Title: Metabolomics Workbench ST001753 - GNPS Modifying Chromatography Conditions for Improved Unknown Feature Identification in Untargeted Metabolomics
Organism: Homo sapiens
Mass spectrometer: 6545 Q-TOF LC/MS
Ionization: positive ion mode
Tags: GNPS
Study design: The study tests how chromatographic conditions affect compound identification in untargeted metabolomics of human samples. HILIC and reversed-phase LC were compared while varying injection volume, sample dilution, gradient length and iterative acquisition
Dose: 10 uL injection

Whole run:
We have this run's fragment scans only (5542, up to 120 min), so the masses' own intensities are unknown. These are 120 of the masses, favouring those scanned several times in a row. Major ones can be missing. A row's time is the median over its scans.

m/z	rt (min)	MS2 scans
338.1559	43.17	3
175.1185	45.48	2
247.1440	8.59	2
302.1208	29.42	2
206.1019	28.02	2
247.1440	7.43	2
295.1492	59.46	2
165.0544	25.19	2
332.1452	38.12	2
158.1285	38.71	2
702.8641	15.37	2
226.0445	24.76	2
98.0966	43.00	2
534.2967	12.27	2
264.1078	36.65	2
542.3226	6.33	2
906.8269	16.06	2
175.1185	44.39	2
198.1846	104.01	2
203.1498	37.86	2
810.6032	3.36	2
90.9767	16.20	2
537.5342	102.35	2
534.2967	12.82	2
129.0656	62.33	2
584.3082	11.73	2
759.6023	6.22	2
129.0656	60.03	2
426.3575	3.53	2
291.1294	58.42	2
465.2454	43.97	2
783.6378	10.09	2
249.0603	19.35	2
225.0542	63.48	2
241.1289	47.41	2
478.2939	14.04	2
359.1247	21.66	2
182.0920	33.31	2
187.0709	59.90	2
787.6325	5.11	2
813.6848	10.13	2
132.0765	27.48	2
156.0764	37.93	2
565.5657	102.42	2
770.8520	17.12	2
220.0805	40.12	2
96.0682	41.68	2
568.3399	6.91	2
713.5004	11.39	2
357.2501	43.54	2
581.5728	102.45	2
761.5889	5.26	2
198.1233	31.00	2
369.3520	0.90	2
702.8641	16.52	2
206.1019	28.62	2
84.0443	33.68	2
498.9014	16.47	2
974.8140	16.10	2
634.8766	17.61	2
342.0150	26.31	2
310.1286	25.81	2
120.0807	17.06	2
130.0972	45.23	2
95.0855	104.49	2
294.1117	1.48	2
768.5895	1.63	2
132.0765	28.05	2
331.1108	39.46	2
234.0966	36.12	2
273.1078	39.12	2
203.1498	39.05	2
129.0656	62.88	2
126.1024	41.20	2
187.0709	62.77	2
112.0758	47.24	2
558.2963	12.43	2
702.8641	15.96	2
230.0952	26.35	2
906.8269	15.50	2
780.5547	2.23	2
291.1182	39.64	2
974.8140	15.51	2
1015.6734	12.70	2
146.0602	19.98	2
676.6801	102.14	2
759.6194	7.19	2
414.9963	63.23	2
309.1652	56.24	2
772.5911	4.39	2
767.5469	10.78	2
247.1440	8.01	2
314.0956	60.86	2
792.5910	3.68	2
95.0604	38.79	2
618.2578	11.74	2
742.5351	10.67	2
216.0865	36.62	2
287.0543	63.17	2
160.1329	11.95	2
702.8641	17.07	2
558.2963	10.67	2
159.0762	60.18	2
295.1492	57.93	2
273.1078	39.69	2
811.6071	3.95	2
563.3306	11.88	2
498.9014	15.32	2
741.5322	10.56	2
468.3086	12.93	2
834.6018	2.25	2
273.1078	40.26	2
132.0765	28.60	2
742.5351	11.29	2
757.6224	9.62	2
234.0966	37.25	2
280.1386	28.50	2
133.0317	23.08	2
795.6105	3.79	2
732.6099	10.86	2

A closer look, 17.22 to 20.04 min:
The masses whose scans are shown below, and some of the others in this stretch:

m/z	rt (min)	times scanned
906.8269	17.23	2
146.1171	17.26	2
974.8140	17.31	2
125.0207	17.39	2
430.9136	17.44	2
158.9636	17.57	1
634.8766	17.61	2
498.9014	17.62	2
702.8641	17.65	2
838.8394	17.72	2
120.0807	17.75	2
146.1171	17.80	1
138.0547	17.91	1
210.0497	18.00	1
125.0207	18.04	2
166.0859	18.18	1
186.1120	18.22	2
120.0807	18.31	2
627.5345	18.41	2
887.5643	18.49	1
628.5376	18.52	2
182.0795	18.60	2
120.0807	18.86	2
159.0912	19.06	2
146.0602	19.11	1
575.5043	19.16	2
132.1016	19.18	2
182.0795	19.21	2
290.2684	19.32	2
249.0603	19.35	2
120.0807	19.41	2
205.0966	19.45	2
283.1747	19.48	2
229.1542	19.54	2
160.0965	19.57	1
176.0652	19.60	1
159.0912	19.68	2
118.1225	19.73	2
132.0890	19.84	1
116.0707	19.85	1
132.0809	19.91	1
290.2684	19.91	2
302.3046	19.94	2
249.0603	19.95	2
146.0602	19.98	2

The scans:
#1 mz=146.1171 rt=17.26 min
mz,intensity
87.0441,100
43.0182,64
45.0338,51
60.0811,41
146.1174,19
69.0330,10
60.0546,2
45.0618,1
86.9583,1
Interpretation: Mass differences fit C3H9N to 87.0441. Assigned product ions: 87.0441 C4H7O2+, 43.0182 C2H3O+. Likely formula C7H16NO2 ([M]+, ion C7H16NO2+).
Ranked candidates for C7H16NO2 [M]+:
  Deoxycarnitine, C[N+](C)(C)CCCC(=O)O, p=0.49
  Acetylcholine, CC(=O)OCC[N+](C)(C)C, p=0.10
  something else, p=0.41

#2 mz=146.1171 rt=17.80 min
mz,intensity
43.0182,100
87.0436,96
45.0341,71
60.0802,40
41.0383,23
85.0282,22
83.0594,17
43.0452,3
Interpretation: Neutral losses: C3H9N (trimethylamine) to 87.0436. Diagnostic: 60.0802 protonated trimethylamine. [M]+ of Deoxycarnitine (C7H16NO2); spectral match. C[N+](C)(C)CCCC(=O)O

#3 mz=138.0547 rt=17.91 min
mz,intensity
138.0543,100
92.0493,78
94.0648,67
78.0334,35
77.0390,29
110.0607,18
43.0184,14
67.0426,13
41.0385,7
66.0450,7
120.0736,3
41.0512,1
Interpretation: Assigned product ions: 110.0607 C6H8NO+, 94.0648 C6H8N+, 92.0493 C6H6N+, 78.0334 C5H4N+, 77.0390 C6H5+, 43.0184 C2H3O+. The ion is C7H8NO2+. Class: Pyridines and derivatives.

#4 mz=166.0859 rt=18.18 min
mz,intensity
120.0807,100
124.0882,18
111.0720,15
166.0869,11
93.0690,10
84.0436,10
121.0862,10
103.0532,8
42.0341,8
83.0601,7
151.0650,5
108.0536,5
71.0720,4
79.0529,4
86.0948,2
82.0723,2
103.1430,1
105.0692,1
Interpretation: Assigned ions: 120.0807 C8H10N+, 103.0532 C8H7+, 93.0690 C7H9+, 84.0436 C4H6NO+. Likely formula C9H11NO2 ([M+H]+, ion C9H12NO2+).

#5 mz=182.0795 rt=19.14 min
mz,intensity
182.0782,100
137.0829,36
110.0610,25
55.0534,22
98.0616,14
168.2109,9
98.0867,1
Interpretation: Tentative composition C7H13NNaO3+. This scan alone may not settle the call.

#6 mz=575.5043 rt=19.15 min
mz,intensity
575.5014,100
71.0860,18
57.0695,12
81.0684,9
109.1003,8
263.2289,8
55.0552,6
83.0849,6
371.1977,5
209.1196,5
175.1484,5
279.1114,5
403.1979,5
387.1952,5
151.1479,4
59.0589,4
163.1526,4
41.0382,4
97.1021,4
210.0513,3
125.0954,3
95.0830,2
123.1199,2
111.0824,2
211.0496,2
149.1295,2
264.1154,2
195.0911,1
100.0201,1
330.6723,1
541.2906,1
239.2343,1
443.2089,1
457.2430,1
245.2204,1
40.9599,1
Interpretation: Assigned ions: 109.1003 C8H13+, 71.0860 C5H11+, 57.0695 C4H9+, 55.0552 C4H7+. Tentative composition C37H67O4+.

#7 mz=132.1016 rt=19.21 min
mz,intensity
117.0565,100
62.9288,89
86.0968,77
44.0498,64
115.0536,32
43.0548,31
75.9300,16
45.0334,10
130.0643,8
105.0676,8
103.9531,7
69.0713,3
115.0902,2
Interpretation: Mass differences fit CH2O2 to 86.0968. Peaks explained: 86.0968 C5H12N+, 44.0498 C2H6N+. [M+H]+ of C6H13NO2; probably Leucine, CC(C)CC(N)C(=O)O or a near isomer.

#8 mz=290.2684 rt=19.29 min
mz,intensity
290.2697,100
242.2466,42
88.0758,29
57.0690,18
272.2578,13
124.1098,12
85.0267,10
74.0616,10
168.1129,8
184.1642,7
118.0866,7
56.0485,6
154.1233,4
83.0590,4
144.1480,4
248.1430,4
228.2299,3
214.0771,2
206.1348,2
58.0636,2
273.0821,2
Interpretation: Mass differences fit H2O to 272.2578. Likely formula C16H35NO3 ([M+H]+, ion C16H36NO3+). This scan alone may not settle the call.
Ranked candidates for C16H35NO3 [M+H]+:
  N,N-bis(2-hydroxyethyl)dodecan-1-amine oxide, CCCCCCCCCCCC[N+]([O-])(CCO)CCO, p=0.43
  something else, p=0.57

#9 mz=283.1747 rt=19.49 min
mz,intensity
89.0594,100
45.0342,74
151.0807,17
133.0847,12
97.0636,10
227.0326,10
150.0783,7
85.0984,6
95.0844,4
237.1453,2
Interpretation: Fragments: 133.0847 C6H13O3+, 97.0636 C6H9O+, 95.0844 C7H11+, 89.0594 C4H9O2+, 45.0342 C2H5O+. [M+H]+ of C12H26O7; best candidate, uncertain: Hexaethylene glycol, OCCOCCOCCOCCOCCOCCO.
Ranked candidates for C12H26O7 [M+H]+:
  Hexaethylene glycol, OCCOCCOCCOCCOCCOCCO, p=0.67
  something else, p=0.33

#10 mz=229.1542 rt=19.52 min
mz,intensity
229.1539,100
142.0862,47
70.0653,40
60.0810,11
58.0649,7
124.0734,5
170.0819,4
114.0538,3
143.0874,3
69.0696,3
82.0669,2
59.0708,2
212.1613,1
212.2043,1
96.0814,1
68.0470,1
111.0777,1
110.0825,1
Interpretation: Assigned ions: 142.0862 C7H12NO2+, 70.0653 C4H8N+, 60.0810 C3H10N+, 58.0649 C3H8N+. [M]+ of C11H21N2O3, probably Tmap, CC(C(=O)N1CCCC1C(=O)[O-])[N+](C)(C)C.
Ranked candidates for C11H20N2O3 [M]+:
  Tmap, CC(C(=O)N1CCCC1C(=O)[O-])[N+](C)(C)C, p=0.70
  something else, p=0.30

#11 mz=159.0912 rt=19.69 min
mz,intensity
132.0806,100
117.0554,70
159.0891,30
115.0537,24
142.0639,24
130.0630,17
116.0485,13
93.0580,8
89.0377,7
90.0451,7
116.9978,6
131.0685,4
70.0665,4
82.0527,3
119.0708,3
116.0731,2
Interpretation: Mass differences fit NH3 to 142.0639, HCN to 132.0806. Fragments: 132.0806 C9H10N+, 115.0537 C9H7+. Likely formula C10H10N2 ([M+H]+, ion C10H11N2+).
Ranked candidates for C10H10N2 [M+H]+:
  1,2,3,4-tetrahydropyrrolo[2,3-b]indole, c1ccc2c3c([nH]c2c1)NCC3, p=0.14
  something else, p=0.86

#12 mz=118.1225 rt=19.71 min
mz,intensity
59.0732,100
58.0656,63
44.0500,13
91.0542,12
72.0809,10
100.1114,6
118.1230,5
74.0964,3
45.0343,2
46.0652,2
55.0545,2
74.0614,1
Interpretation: Fragments: 100.1114 C6H14N+, 72.0809 C4H10N+, 58.0656 C3H8N+, 44.0500 C2H6N+. [M+H]+ of C6H15NO, probably N,N-Diethylethanolamine, CCN(CC)CCO.
Ranked candidates for C6H15NO [M+H]+:
  N,N-Diethylethanolamine, CCN(CC)CCO, p=0.79
  something else, p=0.21

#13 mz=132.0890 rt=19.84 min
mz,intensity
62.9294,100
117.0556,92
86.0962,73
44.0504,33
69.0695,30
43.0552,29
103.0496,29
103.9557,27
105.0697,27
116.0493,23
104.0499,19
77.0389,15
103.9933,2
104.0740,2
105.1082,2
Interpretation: Low-mass fragments fit 103.0496 C3H7N2O2+, 86.0962 C5H12N+, 69.0695 C5H9+. Possible markers: 86.0962 (leucine or isoleucine immonium).

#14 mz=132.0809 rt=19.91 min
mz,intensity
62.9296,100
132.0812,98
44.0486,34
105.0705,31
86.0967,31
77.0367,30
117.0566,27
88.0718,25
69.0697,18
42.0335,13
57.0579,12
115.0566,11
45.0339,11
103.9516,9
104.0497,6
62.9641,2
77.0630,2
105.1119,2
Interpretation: Mass differences fit HCN to 105.0705. The ion is C9H10N+. This scan alone may not settle the call.

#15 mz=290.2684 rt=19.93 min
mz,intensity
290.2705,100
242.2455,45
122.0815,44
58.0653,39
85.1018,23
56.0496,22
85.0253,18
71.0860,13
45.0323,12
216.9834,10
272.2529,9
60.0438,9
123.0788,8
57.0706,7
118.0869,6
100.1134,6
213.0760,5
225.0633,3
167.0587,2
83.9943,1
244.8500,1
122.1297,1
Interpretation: Assigned product ions: 122.0815 C4H12NO3+, 85.1018 C6H13+, 58.0653 C3H8N+, 56.0496 C3H6N+. The ion is C16H36NO3+. Class: Organonitrogen compounds.

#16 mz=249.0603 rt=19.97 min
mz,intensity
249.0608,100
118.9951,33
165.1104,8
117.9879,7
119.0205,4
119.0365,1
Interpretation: Candidate ion formulas, none certain: C10H9N4O4+, score 0.09.

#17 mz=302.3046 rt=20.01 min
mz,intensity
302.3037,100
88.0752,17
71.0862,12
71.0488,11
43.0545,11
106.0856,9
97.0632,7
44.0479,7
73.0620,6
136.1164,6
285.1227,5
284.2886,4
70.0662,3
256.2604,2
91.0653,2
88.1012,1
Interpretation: Peaks explained: 88.0752 C4H10NO+, 71.0862 C5H11+, 71.0488 C4H7O+, 43.0545 C3H7+. The ion is C18H40NO2+.

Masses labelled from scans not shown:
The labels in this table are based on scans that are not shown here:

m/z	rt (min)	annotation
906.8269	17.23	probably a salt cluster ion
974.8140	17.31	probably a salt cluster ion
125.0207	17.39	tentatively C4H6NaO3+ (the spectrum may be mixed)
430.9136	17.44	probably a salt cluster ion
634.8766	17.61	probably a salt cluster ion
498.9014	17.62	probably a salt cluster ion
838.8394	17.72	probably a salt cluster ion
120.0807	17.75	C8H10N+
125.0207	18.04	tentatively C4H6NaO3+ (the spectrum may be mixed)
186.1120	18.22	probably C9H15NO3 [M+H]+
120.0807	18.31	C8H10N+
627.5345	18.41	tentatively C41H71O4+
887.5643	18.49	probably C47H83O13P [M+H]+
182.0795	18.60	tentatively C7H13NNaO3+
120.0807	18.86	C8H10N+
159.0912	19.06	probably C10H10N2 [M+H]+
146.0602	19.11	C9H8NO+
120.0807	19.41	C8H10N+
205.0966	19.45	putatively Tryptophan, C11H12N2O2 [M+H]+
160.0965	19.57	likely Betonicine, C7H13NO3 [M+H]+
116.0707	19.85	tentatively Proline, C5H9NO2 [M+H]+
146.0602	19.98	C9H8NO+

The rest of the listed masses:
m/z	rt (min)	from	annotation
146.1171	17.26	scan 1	probably C7H16NO2 [M]+
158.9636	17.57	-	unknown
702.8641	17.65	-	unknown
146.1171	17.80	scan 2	putatively Deoxycarnitine, C7H16NO2 [M]+
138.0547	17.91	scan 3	C7H8NO2+
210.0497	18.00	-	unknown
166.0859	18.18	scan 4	probably C9H11NO2 [M+H]+
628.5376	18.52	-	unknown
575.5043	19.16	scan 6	tentatively C37H67O4+
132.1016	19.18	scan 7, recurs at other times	likely Leucine or an isomer, C6H13NO2 [M+H]+ (perhaps background, or a peak's tail)
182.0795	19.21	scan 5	tentatively C7H13NNaO3+
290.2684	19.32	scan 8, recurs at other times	probably C16H35NO3 [M+H]+ (perhaps background, or a peak's tail)
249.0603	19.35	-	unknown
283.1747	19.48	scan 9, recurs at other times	tentatively Hexaethylene glycol, C12H26O7 [M+H]+, usually a lab contaminant (perhaps background, or a peak's tail)
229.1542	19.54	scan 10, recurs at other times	likely Tmap, C11H21N2O3 [M]+ (perhaps background, or a peak's tail)
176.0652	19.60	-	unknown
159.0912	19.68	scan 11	probably C10H10N2 [M+H]+
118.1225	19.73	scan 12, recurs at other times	likely N,N-Diethylethanolamine, C6H15NO [M+H]+, usually a lab contaminant (perhaps background, or a peak's tail)
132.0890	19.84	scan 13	unknown
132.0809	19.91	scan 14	probably C9H10N+
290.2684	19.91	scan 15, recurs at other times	C16H36NO3+ (perhaps background, or a peak's tail)
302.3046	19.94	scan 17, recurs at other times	C18H40NO2+ (perhaps background, or a peak's tail)
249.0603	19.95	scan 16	unknown